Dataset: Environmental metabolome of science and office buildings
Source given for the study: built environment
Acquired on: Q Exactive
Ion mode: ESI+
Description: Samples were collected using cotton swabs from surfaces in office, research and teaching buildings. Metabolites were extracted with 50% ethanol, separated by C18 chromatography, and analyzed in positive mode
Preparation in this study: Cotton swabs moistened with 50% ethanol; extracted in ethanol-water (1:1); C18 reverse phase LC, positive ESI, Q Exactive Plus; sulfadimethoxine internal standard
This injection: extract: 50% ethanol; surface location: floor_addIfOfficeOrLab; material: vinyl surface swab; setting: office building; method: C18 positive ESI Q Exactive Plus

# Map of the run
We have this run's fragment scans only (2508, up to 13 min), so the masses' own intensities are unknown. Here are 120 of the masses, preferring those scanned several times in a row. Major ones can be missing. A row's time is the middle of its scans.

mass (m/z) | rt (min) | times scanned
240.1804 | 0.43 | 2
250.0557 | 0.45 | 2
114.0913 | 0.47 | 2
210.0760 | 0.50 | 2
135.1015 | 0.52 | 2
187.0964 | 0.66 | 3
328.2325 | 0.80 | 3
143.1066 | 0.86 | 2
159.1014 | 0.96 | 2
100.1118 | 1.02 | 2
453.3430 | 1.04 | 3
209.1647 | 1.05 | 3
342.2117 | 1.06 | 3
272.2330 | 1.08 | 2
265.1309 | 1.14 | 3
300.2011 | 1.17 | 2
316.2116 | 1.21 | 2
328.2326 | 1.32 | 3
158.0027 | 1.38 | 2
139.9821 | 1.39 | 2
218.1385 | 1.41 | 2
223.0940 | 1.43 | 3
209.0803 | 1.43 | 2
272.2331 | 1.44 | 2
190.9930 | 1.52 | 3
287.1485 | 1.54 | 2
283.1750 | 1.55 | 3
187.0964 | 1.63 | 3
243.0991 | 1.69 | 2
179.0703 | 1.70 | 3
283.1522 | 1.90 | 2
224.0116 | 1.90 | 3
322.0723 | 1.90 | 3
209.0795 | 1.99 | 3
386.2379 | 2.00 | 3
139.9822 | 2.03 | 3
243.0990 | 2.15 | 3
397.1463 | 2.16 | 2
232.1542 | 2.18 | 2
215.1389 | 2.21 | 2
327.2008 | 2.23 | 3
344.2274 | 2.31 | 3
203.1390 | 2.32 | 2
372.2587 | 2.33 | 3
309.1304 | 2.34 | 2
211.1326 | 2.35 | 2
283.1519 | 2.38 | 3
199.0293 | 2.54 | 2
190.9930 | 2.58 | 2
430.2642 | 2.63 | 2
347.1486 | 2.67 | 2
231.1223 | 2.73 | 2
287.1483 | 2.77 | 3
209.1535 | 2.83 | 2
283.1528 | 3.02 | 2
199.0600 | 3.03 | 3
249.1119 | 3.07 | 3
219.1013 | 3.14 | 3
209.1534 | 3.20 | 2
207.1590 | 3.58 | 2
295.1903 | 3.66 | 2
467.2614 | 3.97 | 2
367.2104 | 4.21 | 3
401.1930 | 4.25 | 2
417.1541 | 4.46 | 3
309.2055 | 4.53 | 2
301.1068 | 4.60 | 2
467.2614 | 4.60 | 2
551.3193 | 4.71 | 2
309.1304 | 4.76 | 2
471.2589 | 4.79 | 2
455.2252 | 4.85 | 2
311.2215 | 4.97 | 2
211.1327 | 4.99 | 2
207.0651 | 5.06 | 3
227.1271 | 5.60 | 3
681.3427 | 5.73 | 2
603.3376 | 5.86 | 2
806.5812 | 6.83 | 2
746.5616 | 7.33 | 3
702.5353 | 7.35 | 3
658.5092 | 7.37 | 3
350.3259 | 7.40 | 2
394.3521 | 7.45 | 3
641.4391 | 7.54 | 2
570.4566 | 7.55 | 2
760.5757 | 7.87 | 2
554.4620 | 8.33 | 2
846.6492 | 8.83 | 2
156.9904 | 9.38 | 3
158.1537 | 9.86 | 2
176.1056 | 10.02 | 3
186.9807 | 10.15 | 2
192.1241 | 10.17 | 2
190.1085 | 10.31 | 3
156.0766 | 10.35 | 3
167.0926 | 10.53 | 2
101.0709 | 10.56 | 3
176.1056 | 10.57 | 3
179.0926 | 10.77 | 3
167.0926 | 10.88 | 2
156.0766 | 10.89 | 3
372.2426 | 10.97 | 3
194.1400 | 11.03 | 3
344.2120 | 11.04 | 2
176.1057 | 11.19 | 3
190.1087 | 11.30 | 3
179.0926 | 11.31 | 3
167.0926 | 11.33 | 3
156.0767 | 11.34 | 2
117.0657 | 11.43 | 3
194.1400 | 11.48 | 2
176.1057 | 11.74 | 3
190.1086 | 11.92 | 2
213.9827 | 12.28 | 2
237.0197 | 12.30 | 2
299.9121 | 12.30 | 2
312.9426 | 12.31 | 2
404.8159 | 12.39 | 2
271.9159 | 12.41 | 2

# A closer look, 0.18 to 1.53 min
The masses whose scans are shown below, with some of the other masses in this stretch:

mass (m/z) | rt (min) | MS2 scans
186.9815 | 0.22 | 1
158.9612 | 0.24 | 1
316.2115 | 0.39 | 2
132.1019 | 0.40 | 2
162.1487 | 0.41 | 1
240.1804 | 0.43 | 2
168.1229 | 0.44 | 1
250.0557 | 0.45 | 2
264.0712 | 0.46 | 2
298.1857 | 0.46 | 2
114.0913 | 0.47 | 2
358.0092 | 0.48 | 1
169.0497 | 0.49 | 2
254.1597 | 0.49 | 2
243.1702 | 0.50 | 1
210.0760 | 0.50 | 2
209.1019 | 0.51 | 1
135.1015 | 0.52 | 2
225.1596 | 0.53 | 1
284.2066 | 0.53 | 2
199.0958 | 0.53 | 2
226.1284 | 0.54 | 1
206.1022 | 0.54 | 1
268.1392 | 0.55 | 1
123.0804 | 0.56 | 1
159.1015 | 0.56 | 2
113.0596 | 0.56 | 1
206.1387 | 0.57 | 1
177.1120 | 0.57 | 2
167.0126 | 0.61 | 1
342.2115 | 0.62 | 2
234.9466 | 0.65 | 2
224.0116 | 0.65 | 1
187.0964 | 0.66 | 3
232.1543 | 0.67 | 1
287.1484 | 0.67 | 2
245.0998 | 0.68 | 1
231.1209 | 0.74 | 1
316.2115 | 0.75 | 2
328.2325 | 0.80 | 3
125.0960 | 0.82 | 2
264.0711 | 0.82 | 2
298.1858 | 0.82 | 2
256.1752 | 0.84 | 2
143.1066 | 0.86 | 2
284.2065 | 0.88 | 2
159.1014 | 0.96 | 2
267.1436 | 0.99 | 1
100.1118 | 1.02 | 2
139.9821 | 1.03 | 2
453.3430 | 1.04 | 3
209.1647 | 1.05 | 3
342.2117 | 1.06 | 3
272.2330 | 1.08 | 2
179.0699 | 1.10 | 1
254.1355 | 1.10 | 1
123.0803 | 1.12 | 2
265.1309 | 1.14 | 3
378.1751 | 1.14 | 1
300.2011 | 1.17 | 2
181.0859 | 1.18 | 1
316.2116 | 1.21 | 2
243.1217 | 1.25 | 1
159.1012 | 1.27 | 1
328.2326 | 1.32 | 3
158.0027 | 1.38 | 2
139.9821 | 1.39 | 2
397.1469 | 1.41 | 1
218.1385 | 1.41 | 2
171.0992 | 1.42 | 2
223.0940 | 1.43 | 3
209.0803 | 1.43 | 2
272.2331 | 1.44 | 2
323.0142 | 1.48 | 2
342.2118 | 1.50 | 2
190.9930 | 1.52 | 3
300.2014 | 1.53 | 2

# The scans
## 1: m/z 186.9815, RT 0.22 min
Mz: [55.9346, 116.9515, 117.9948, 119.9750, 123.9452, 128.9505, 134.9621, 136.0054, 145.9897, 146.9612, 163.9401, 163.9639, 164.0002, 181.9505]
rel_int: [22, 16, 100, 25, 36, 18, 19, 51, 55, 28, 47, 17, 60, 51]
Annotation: Reads as inorganic or metal-containing ion. (p = 0.80)

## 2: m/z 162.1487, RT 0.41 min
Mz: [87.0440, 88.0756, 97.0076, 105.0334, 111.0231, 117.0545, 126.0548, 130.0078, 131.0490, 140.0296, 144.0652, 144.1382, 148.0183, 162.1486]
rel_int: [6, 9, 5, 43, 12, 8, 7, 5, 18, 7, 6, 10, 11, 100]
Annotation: Best ion formula, uncertain: C8H20NO2+.

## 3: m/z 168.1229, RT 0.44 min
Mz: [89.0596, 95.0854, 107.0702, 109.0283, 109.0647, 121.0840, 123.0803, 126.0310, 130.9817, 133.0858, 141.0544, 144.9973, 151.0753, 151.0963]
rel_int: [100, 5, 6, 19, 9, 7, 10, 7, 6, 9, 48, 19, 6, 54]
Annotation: [M+NH4]+ of C6H14O4; best candidate, uncertain: Triethylene glycol, OCCOCCOCCO. (p = 0.65).
Peak formulas, by exact mass:
  89.0596 = C4H9O2+
  107.0702 = C4H11O3+ (C2H7NO lost)
  133.0858 = C6H13O3+ (H2O + NH3 lost)
  151.0963 = C6H15O4+ (NH3 lost)
Possible structures for C6H14O4 [M+NH4]+ (probability):
  Triethylene glycol, OCCOCCOCCO 0.65
  other 0.35

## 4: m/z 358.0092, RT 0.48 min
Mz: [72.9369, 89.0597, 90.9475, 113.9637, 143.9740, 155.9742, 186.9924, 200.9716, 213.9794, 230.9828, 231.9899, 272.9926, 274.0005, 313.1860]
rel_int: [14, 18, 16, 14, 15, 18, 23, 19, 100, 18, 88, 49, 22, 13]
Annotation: Reads as iron adduct ion (FeC11H14N2O8+). (p = 0.85)

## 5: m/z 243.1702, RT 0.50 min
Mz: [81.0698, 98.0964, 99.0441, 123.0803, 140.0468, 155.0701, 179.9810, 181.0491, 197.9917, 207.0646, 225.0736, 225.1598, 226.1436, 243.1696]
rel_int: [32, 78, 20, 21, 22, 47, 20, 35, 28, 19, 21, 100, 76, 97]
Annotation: Likely formula C12H22N2O3 ([M+H]+, ion C12H23N2O3+). (p = 0.71).
Peak formulas, by exact mass:
  81.0698 = C6H9+
  98.0964 = C6H12N+
  99.0441 = C5H7O2+
  123.0803 = C8H11O+
  140.0468 = C7H8O3+•
  155.0701 = C8H11O3+ (C4H12N2 lost)
  225.1598 = C12H21N2O2+ (H2O lost)
  226.1436 = C12H20NO3+ (NH3 lost)
  243.1696 = C12H23N2O3+ precursor

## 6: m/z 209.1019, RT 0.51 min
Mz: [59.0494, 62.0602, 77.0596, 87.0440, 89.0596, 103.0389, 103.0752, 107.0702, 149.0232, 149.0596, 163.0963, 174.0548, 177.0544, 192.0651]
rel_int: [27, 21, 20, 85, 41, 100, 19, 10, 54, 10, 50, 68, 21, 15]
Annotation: Ion formula C8H17O6+; adduct and structure open. (p = 0.99).
Peak formulas, by exact mass:
  59.0494 = C3H7O+
  77.0596 = C3H9O2+
  87.0440 = C4H7O2+
  89.0596 = C4H9O2+
  103.0389 = C4H7O3+
  103.0752 = C5H11O2+
  107.0702 = C4H11O3+
  163.0963 = C7H15O4+ (CH2O2 lost)

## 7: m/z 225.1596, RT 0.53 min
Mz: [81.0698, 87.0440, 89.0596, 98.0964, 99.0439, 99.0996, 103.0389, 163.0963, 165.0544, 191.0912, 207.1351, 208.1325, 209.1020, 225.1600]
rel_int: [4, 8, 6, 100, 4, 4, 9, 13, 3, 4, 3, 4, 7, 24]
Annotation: Comes out with scan 5, and the two masses fit one molecule, C12H22N2O3, as [M+H]+ there and [M+H-H2O]+ here. That would make the ion C12H21N2O2+.
Peak formulas, by exact mass:
  81.0698 = C6H9+
  87.0440 = C4H7O2+
  98.0964 = C6H12N+
  99.0439 = C5H7O2+
  208.1325 = C12H18NO2+ (NH3 lost)
  225.1600 = C12H21N2O2+ precursor

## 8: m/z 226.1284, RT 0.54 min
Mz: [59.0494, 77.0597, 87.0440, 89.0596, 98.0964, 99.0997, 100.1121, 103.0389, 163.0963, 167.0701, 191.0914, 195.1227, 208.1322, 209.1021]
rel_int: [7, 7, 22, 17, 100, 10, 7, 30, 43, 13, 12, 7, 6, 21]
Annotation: Ion formula C8H20NO6+; adduct and structure open. (p = 0.98).
Peak formulas, by exact mass:
  59.0494 = C3H7O+
  77.0597 = C3H9O2+
  87.0440 = C4H7O2+
  89.0596 = C4H9O2+
  103.0389 = C4H7O3+
  163.0963 = C7H15O4+ (CH5NO2 lost)
  191.0914 = C8H15O5+ (H2O + NH3 lost)
  209.1021 = C8H17O6+ (NH3 lost)

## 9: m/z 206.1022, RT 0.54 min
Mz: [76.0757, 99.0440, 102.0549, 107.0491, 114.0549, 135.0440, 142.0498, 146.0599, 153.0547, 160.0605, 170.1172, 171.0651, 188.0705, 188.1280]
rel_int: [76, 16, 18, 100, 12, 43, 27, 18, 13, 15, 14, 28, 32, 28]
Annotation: Best ion formula, uncertain: C8H16NO5+. (p = 0.71).
Peak formulas, by exact mass:
  99.0440 = C5H7O2+
  107.0491 = C7H7O+
  135.0440 = C8H7O2+
  153.0547 = C8H9O3+ (2 H2O + NH3 lost)
  160.0605 = C6H10NO4+ (C2H6O lost)
  171.0651 = C8H11O4+ (H2O + NH3 lost)

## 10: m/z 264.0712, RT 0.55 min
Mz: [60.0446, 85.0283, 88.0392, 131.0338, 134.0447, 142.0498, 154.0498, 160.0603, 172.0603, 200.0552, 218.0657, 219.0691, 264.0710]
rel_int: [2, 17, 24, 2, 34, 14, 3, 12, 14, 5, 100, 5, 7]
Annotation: [M+H]+ of C9H13NO8; best candidate, uncertain: 2-[bis(carboxymethyl)amino]pentanedioic acid, O=C(O)CCC(C(=O)O)N(CC(=O)O)CC(=O)O. (p = 0.53).
Peak formulas, by exact mass:
  85.0283 = C4H5O2+
  88.0392 = C3H6NO2+
  134.0447 = C4H8NO4+
  142.0498 = C6H8NO3+
  160.0603 = C6H10NO4+
  172.0603 = C7H10NO4+ (C2H4O4 lost)
  200.0552 = C8H10NO5+ (CH2O2 + H2O lost)
  218.0657 = C8H12NO6+ (CH2O2 lost)
  264.0710 = C9H14NO8+ precursor
Possible structures for C9H13NO8 [M+H]+ (probability):
  2-[bis(carboxymethyl)amino]pentanedioic acid, O=C(O)CCC(C(=O)O)N(CC(=O)O)CC(=O)O 0.53
  2-[bis(formyloxymethyl)amino]pentanedioic acid, O=COCN(COC=O)C(CCC(=O)O)C(=O)O 0.05
  other 0.42

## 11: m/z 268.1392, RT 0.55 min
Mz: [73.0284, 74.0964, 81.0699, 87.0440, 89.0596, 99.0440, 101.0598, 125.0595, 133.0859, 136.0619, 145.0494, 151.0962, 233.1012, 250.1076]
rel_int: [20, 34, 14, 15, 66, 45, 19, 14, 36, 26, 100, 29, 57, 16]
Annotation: Best ion formula, uncertain: C10H22NO7+. This scan alone may not settle the call. (p = 0.78).
Peak formulas, by exact mass:
  73.0284 = C3H5O2+
  74.0964 = C4H12N+
  81.0699 = C6H9+
  87.0440 = C4H7O2+
  89.0596 = C4H9O2+
  99.0440 = C5H7O2+
  101.0598 = C5H9O2+
  125.0595 = C7H9O2+
  133.0859 = C6H13O3+
  145.0494 = C6H9O4+
  151.0962 = C6H15O4+
  233.1012 = C10H17O6+ (H2O + NH3 lost)

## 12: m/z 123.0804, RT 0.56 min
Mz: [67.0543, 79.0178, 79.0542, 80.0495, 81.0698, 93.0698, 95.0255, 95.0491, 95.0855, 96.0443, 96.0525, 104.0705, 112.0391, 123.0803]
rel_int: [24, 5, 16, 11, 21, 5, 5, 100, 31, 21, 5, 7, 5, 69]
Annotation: Likely formula C8H10O ([M+H]+, ion C8H11O+). (p = 0.85).
Peak formulas, by exact mass:
  67.0543 = C5H7+ (C3H4O lost)
  79.0178 = C5H3O+ (C3H8 lost)
  79.0542 = C6H7+ (C2H4O lost)
  81.0698 = C6H9+ (C2H2O lost)
  93.0698 = C7H9+ (CH2O lost)
  95.0491 = C6H7O+ (C2H4 lost)
  95.0855 = C7H11+ (CO lost)
  123.0803 = C8H11O+ precursor
Possible structures for C8H10O [M+H]+ (probability):
  4-Ethylphenol, CCc1ccc(O)cc1 0.06
  2-Phenylethanol, OCCc1ccccc1 0.03
  2-Ethylphenol, CCc1ccccc1O 0.03
  other 0.88

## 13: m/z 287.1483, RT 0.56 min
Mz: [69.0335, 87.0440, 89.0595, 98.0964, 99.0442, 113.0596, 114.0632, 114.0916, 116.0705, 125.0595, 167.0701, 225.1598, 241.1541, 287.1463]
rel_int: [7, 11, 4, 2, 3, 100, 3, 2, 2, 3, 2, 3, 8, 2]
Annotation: Tentatively C=C(C)C(=O)OCCOCCOCCOC(=O)C(=C)C or a related isomer (C14H22O6, [M+H]+). (p = 0.51).
Peak formulas, by exact mass:
  69.0335 = C4H5O+
  87.0440 = C4H7O2+
  113.0596 = C6H9O2+
  287.1463 = C14H23O6+ precursor
Possible structures for C14H22O6 [M+H]+ (probability):
  C=C(C)C(=O)OCCOCCOCCOC(=O)C(=C)C 0.38
  other 0.62

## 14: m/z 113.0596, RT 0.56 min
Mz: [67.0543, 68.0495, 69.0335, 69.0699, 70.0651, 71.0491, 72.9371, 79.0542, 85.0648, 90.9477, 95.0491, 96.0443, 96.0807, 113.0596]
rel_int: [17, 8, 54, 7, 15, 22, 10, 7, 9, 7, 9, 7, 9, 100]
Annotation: Mass differences fit H2O to 95.0491, CO to 85.0648, C2H2O to 71.0491, CH2O2 to 67.0543. Fragments with one fitting formula: 95.0491 C6H7O+, 85.0648 C5H9O+, 79.0542 C6H7+, 71.0491 C4H7O+, 69.0699 C5H9+, 69.0335 C4H5O+, 68.0495 C4H6N+, 67.0543 C5H7+. No confident formula. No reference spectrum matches.

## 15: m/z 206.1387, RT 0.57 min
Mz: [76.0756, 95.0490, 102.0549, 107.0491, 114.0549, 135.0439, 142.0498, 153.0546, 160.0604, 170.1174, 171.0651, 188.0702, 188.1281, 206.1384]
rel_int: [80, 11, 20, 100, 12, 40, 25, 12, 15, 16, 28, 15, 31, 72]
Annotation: Tentatively Dexpanthenol, CC(C)(CO)C(O)C(=O)NCCCO or a related isomer (C9H19NO4, [M+H]+). (p = 0.62).
Peak formulas, by exact mass:
  76.0756 = C3H10NO+
  95.0490 = C6H7O+
  102.0549 = C4H8NO2+
  107.0491 = C7H7O+
  170.1174 = C9H16NO2+ (2 H2O lost)
  188.1281 = C9H18NO3+ (H2O lost)
  206.1384 = C9H20NO4+ precursor
Possible structures for C9H19NO4 [M+H]+ (probability):
  Dexpanthenol, CC(C)(CO)C(O)C(=O)NCCCO 0.24
  other 0.76

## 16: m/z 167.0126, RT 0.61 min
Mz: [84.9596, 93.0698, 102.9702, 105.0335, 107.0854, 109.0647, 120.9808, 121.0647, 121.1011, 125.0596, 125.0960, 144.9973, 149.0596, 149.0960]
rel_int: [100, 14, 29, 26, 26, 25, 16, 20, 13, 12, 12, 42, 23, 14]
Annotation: Reads as inorganic or metal-containing ion. This scan alone may not settle the call. (p = 0.78)

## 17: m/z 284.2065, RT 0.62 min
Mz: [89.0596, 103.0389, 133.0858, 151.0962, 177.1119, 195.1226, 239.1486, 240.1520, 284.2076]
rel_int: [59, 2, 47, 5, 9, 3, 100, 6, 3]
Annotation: [M+NH4]+ of C12H26O6; best candidate, uncertain: 3,6,9,12,15-Pentaoxaheptadecan-1-ol, CCOCCOCCOCCOCCOCCO. (p = 0.55). Class: Organooxygen compounds.
Peak formulas, by exact mass:
  89.0596 = C4H9O2+
  133.0858 = C6H13O3+
  151.0962 = C6H15O4+
  239.1486 = C10H23O6+ (C2H7N lost)
  284.2076 = C12H30NO6+ precursor
Possible structures for C12H26O6 [M+NH4]+ (probability):
  3,6,9,12,15-Pentaoxaheptadecan-1-ol, CCOCCOCCOCCOCCOCCO 0.55
  other 0.45

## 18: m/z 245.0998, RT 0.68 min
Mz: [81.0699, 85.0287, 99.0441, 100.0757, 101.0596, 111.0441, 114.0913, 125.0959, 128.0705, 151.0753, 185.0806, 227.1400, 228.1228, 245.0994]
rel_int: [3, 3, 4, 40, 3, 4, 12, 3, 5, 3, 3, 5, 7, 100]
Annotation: Best ion formula, uncertain: C9H18NaO6+. This ion alone may not settle the call.

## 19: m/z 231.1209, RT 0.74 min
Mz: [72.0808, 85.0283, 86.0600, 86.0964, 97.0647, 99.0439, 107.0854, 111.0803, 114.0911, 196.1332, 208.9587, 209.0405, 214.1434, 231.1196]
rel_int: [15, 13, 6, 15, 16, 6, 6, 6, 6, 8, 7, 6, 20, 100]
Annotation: Fragments with one fitting formula: 114.0911 C6H12NO+, 111.0803 C7H11O+, 107.0854 C8H11+, 99.0439 C5H7O2+, 97.0647 C6H9O+, 86.0964 C5H12N+, 86.0600 C4H8NO+, 85.0283 C4H5O2+, 72.0808 C4H10N+. No confident formula. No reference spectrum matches.

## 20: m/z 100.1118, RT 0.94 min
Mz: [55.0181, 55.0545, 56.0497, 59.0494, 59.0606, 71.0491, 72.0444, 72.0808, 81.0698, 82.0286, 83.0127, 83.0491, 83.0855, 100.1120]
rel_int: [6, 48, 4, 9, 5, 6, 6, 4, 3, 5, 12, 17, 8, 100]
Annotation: Ion formula C6H14N+; adduct and structure open.

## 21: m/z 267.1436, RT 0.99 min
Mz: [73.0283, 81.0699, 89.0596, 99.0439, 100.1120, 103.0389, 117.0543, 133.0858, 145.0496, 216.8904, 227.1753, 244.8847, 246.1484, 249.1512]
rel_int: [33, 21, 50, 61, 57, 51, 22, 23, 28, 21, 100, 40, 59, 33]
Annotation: Best ion formula, uncertain: C11H23O7+. The call may need more than this one scan. (p = 0.67).
Peak formulas, by exact mass:
  73.0283 = C3H5O2+
  81.0699 = C6H9+
  89.0596 = C4H9O2+
  99.0439 = C5H7O2+
  103.0389 = C4H7O3+
  117.0543 = C5H9O3+
  133.0858 = C6H13O3+
  145.0496 = C6H9O4+
Possible structures for C11H22O7 [M+H]+ (probability):
  O=COCCOCCOCCOCCOCCO (in silico) 0.12
  other 0.88

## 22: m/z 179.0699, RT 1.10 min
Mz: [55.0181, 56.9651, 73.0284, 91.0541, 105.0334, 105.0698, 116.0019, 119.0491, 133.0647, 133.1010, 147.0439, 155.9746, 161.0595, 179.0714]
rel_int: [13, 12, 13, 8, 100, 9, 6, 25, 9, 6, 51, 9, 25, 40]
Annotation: Likely formula C10H10O3 ([M+H]+, ion C10H11O3+). (p = 0.81).
Peak formulas, by exact mass:
  55.0181 = C3H3O+
  73.0284 = C3H5O2+
  91.0541 = C7H7+ (C3H4O3 lost)
  105.0334 = C7H5O+ (C3H6O2 lost)
  105.0698 = C8H9+ (C2H2O3 lost)
  119.0491 = C8H7O+ (C2H4O2 lost)
  133.0647 = C9H9O+ (CH2O2 lost)
  147.0439 = C9H7O2+ (CH4O lost)
  161.0595 = C10H9O2+ (H2O lost)
  179.0714 = C10H11O3+ precursor

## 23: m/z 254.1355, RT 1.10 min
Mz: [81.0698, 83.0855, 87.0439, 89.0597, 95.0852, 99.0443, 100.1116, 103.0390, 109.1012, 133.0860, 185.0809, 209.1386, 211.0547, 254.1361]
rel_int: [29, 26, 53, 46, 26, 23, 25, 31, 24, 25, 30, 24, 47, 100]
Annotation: Best ion formula, uncertain: C11H21NNaO4+. This ion alone may not settle the call. (p = 0.65).
Peak formulas, by exact mass:
  81.0698 = C6H9+
  83.0855 = C6H11+
  87.0439 = C4H7O2+
  89.0597 = C4H9O2+
  95.0852 = C7H11+
  99.0443 = C5H7O2+
  100.1116 = C6H14N+
  103.0390 = C4H7O3+
  109.1012 = C8H13+
  133.0860 = C6H13O3+
  185.0809 = C9H13O4+
  254.1361 = C11H21NNaO4+ precursor

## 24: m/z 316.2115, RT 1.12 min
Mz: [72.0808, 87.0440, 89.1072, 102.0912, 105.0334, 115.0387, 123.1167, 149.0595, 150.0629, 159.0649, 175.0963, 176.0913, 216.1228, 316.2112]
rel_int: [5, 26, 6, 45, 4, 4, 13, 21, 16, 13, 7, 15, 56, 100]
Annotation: Likely formula C16H29NO5 ([M+H]+, ion C16H30NO5+). (p = 0.97).
Peak formulas, by exact mass:
  72.0808 = C4H10N+
  87.0440 = C4H7O2+
  102.0912 = C5H12NO+
  105.0334 = C7H5O+
  115.0387 = C5H7O3+
  123.1167 = C9H15+
  149.0595 = C9H9O2+
  159.0649 = C7H11O4+
  175.0963 = C8H15O4+
  176.0913 = C7H14NO4+
  216.1228 = C10H18NO4+
  316.2112 = C16H30NO5+ precursor
Possible structures for C16H29NO5 [M+H]+ (probability):
  COC(=O)CCC(=O)OCCN1C(C)(C)CC(O)CC1(C)C 0.49
  C=C(CC(=O)OC)OOCCN1C(C)(C)CC(O)CC1(C)C 0.06
  COC(=O)CCC(=O)OCCN1C(C)(C)CCC(O)C1(C)C 0.03
  other 0.42

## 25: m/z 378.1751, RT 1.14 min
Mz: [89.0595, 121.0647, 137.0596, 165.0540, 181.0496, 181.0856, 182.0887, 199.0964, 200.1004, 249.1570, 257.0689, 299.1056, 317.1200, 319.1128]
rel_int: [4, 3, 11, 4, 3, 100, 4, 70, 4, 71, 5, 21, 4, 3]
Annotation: Best ion formula, uncertain: C16H28NO9+. (p = 0.85).
Peak formulas, by exact mass:
  137.0596 = C8H9O2+
  181.0856 = C10H13O3+
  199.0964 = C10H15O4+

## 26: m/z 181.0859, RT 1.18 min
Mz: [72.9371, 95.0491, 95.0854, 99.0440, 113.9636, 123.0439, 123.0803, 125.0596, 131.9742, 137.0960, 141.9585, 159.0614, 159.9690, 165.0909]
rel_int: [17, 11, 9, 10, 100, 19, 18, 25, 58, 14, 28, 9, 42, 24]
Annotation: Ion formula C10H13O3+; adduct and structure open. Possibly formed in the source. Some main peaks are unassigned, so the spectrum may be mixed.

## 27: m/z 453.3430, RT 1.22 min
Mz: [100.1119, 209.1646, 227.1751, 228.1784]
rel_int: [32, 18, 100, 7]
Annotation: Ion formula C24H45N4O4+; adduct and structure open. (p = 0.91).
Peak formulas, by exact mass:
  100.1119 = C6H14N+
  209.1646 = C12H21N2O+
  227.1751 = C12H23N2O2+

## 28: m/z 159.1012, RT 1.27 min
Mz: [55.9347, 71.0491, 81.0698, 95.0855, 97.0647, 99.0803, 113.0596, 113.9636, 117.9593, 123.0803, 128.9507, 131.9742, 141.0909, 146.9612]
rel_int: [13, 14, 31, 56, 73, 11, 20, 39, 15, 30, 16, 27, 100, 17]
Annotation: Likely formula C8H14O3 ([M+H]+, ion C8H15O3+). (p = 0.95).
Peak formulas, by exact mass:
  71.0491 = C4H7O+ (C4H8O2 lost)
  81.0698 = C6H9+ (C2H6O3 lost)
  95.0855 = C7H11+ (CH2O2 + H2O lost)
  97.0647 = C6H9O+ (C2H6O2 lost)
  99.0803 = C6H11O+ (C2H4O2 lost)
  113.0596 = C6H9O2+ (C2H6O lost)
  123.0803 = C8H11O+ (2 H2O lost)
  141.0909 = C8H13O2+ (H2O lost)

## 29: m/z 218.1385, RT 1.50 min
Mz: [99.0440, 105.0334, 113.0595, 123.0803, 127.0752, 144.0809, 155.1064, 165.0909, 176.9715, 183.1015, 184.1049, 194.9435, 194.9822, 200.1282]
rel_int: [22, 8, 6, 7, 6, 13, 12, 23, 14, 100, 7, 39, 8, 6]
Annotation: Likely formula C10H16O4 ([M+NH4]+, ion C10H20NO4+). (p = 0.99).
Peak formulas, by exact mass:
  99.0440 = C5H7O2+
  105.0334 = C7H5O+
  113.0595 = C6H9O2+
  123.0803 = C8H11O+
  127.0752 = C7H11O2+ (C3H9NO2 lost)
  155.1064 = C9H15O2+ (CH5NO2 lost)
  165.0909 = C10H13O2+ (2 H2O + NH3 lost)
  183.1015 = C10H15O3+ (H2O + NH3 lost)
  200.1282 = C10H18NO3+ (H2O lost)

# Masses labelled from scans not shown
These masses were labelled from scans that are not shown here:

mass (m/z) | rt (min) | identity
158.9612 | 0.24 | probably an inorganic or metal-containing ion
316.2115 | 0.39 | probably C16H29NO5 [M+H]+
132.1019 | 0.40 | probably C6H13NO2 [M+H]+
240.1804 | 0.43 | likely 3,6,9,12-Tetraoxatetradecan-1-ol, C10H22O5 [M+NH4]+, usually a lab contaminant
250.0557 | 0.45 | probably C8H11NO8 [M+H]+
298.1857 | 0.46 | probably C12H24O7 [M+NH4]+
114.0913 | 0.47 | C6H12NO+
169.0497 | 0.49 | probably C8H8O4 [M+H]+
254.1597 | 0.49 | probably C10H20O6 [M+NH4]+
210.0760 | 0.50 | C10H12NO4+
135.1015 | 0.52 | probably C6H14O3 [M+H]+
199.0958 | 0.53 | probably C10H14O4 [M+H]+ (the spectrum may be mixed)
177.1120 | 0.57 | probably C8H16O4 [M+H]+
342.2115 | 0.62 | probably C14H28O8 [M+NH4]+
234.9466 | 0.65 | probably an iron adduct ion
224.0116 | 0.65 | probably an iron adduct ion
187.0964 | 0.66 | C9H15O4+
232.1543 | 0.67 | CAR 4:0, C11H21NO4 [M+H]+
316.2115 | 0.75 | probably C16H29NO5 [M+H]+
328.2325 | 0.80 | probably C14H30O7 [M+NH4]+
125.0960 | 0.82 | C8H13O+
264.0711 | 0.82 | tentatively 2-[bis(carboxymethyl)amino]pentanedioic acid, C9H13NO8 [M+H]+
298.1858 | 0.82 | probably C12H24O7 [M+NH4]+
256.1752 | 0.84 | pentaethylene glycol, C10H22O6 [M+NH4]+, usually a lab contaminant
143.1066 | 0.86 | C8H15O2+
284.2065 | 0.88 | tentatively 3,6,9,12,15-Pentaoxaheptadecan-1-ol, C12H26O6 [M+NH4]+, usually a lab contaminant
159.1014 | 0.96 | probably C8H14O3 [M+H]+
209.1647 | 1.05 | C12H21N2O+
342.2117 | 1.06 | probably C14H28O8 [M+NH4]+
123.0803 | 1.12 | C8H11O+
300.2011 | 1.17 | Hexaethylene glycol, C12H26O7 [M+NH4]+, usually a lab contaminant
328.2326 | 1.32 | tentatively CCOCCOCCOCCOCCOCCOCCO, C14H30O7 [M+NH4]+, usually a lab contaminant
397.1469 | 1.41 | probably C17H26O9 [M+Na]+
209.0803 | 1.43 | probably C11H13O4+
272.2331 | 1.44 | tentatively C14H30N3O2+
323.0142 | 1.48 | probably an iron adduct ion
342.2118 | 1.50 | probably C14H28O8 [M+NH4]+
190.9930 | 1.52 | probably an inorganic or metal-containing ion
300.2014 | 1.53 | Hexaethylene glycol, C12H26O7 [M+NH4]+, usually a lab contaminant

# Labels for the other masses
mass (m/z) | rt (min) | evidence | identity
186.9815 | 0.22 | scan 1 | probably an inorganic or metal-containing ion
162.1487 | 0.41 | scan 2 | tentatively C8H20NO2+
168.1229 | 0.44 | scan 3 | tentatively Triethylene glycol, C6H14O4 [M+NH4]+, usually a lab contaminant
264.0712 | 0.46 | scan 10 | tentatively 2-[bis(carboxymethyl)amino]pentanedioic acid, C9H13NO8 [M+H]+
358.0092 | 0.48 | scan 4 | probably an iron adduct ion
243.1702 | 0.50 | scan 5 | probably C12H22N2O3 [M+H]+
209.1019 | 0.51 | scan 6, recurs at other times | C8H17O6+ (perhaps background, or a peak's tail)
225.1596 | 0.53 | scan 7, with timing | probably [M+H-H2O]+ of the molecule that gives 243.1702 (C12H22N2O3)
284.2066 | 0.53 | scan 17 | tentatively 3,6,9,12,15-Pentaoxaheptadecan-1-ol, C12H26O6 [M+NH4]+, usually a lab contaminant
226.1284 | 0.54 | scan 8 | C8H20NO6+
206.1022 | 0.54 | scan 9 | tentatively C8H16NO5+
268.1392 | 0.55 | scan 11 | tentatively C10H22NO7+
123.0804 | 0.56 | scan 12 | probably C8H10O [M+H]+
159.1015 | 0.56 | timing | probably [M+H-H2O]+ of the molecule that gives 177.1120 (C8H16O4)
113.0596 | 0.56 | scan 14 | no label
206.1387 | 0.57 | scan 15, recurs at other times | tentatively Dexpanthenol or an isomer, C9H19NO4 [M+H]+ (perhaps background, or a peak's tail)
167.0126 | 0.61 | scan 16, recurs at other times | probably an inorganic or metal-containing ion (perhaps background, or a peak's tail)
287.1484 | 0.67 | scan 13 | tentatively C=C(C)C(=O)OCCOCCOCCOC(=O)C(=C)C or an isomer, C14H22O6 [M+H]+, usually a lab contaminant
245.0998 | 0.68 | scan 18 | tentatively C9H18NaO6+
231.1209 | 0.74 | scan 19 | no label
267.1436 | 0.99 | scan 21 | tentatively C11H23O7+
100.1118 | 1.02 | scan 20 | probably C6H14N+
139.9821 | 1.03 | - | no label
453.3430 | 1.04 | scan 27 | C24H45N4O4+
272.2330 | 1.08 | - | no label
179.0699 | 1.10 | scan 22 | probably C10H10O3 [M+H]+
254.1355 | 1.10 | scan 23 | tentatively C11H21NNaO4+
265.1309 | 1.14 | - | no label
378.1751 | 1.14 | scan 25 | tentatively C16H28NO9+
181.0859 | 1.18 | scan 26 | probably C10H13O3+ (the spectrum may be mixed)
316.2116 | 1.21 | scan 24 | probably C16H29NO5 [M+H]+
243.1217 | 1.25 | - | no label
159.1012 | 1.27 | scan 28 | probably C8H14O3 [M+H]+
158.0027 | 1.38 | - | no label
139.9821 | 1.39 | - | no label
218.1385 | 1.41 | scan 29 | probably C10H16O4 [M+NH4]+
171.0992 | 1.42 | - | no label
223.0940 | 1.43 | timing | probably [M+Na]+ of the molecule that gives 218.1385 (C10H16O4)

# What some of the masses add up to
- At 0.50 min, 2 masses probably come from one molecule, C12H22N2O3: 243.1702 [M+H]+ and 225.1596 [M+H-H2O]+.
- At 0.57 min, 2 masses probably come from one molecule, C8H16O4: 177.1120 [M+H]+ and 159.1015 [M+H-H2O]+.
- At 1.41 min, 2 masses probably come from one molecule, C10H16O4: 218.1385 [M+NH4]+ and 223.0940 [M+Na]+.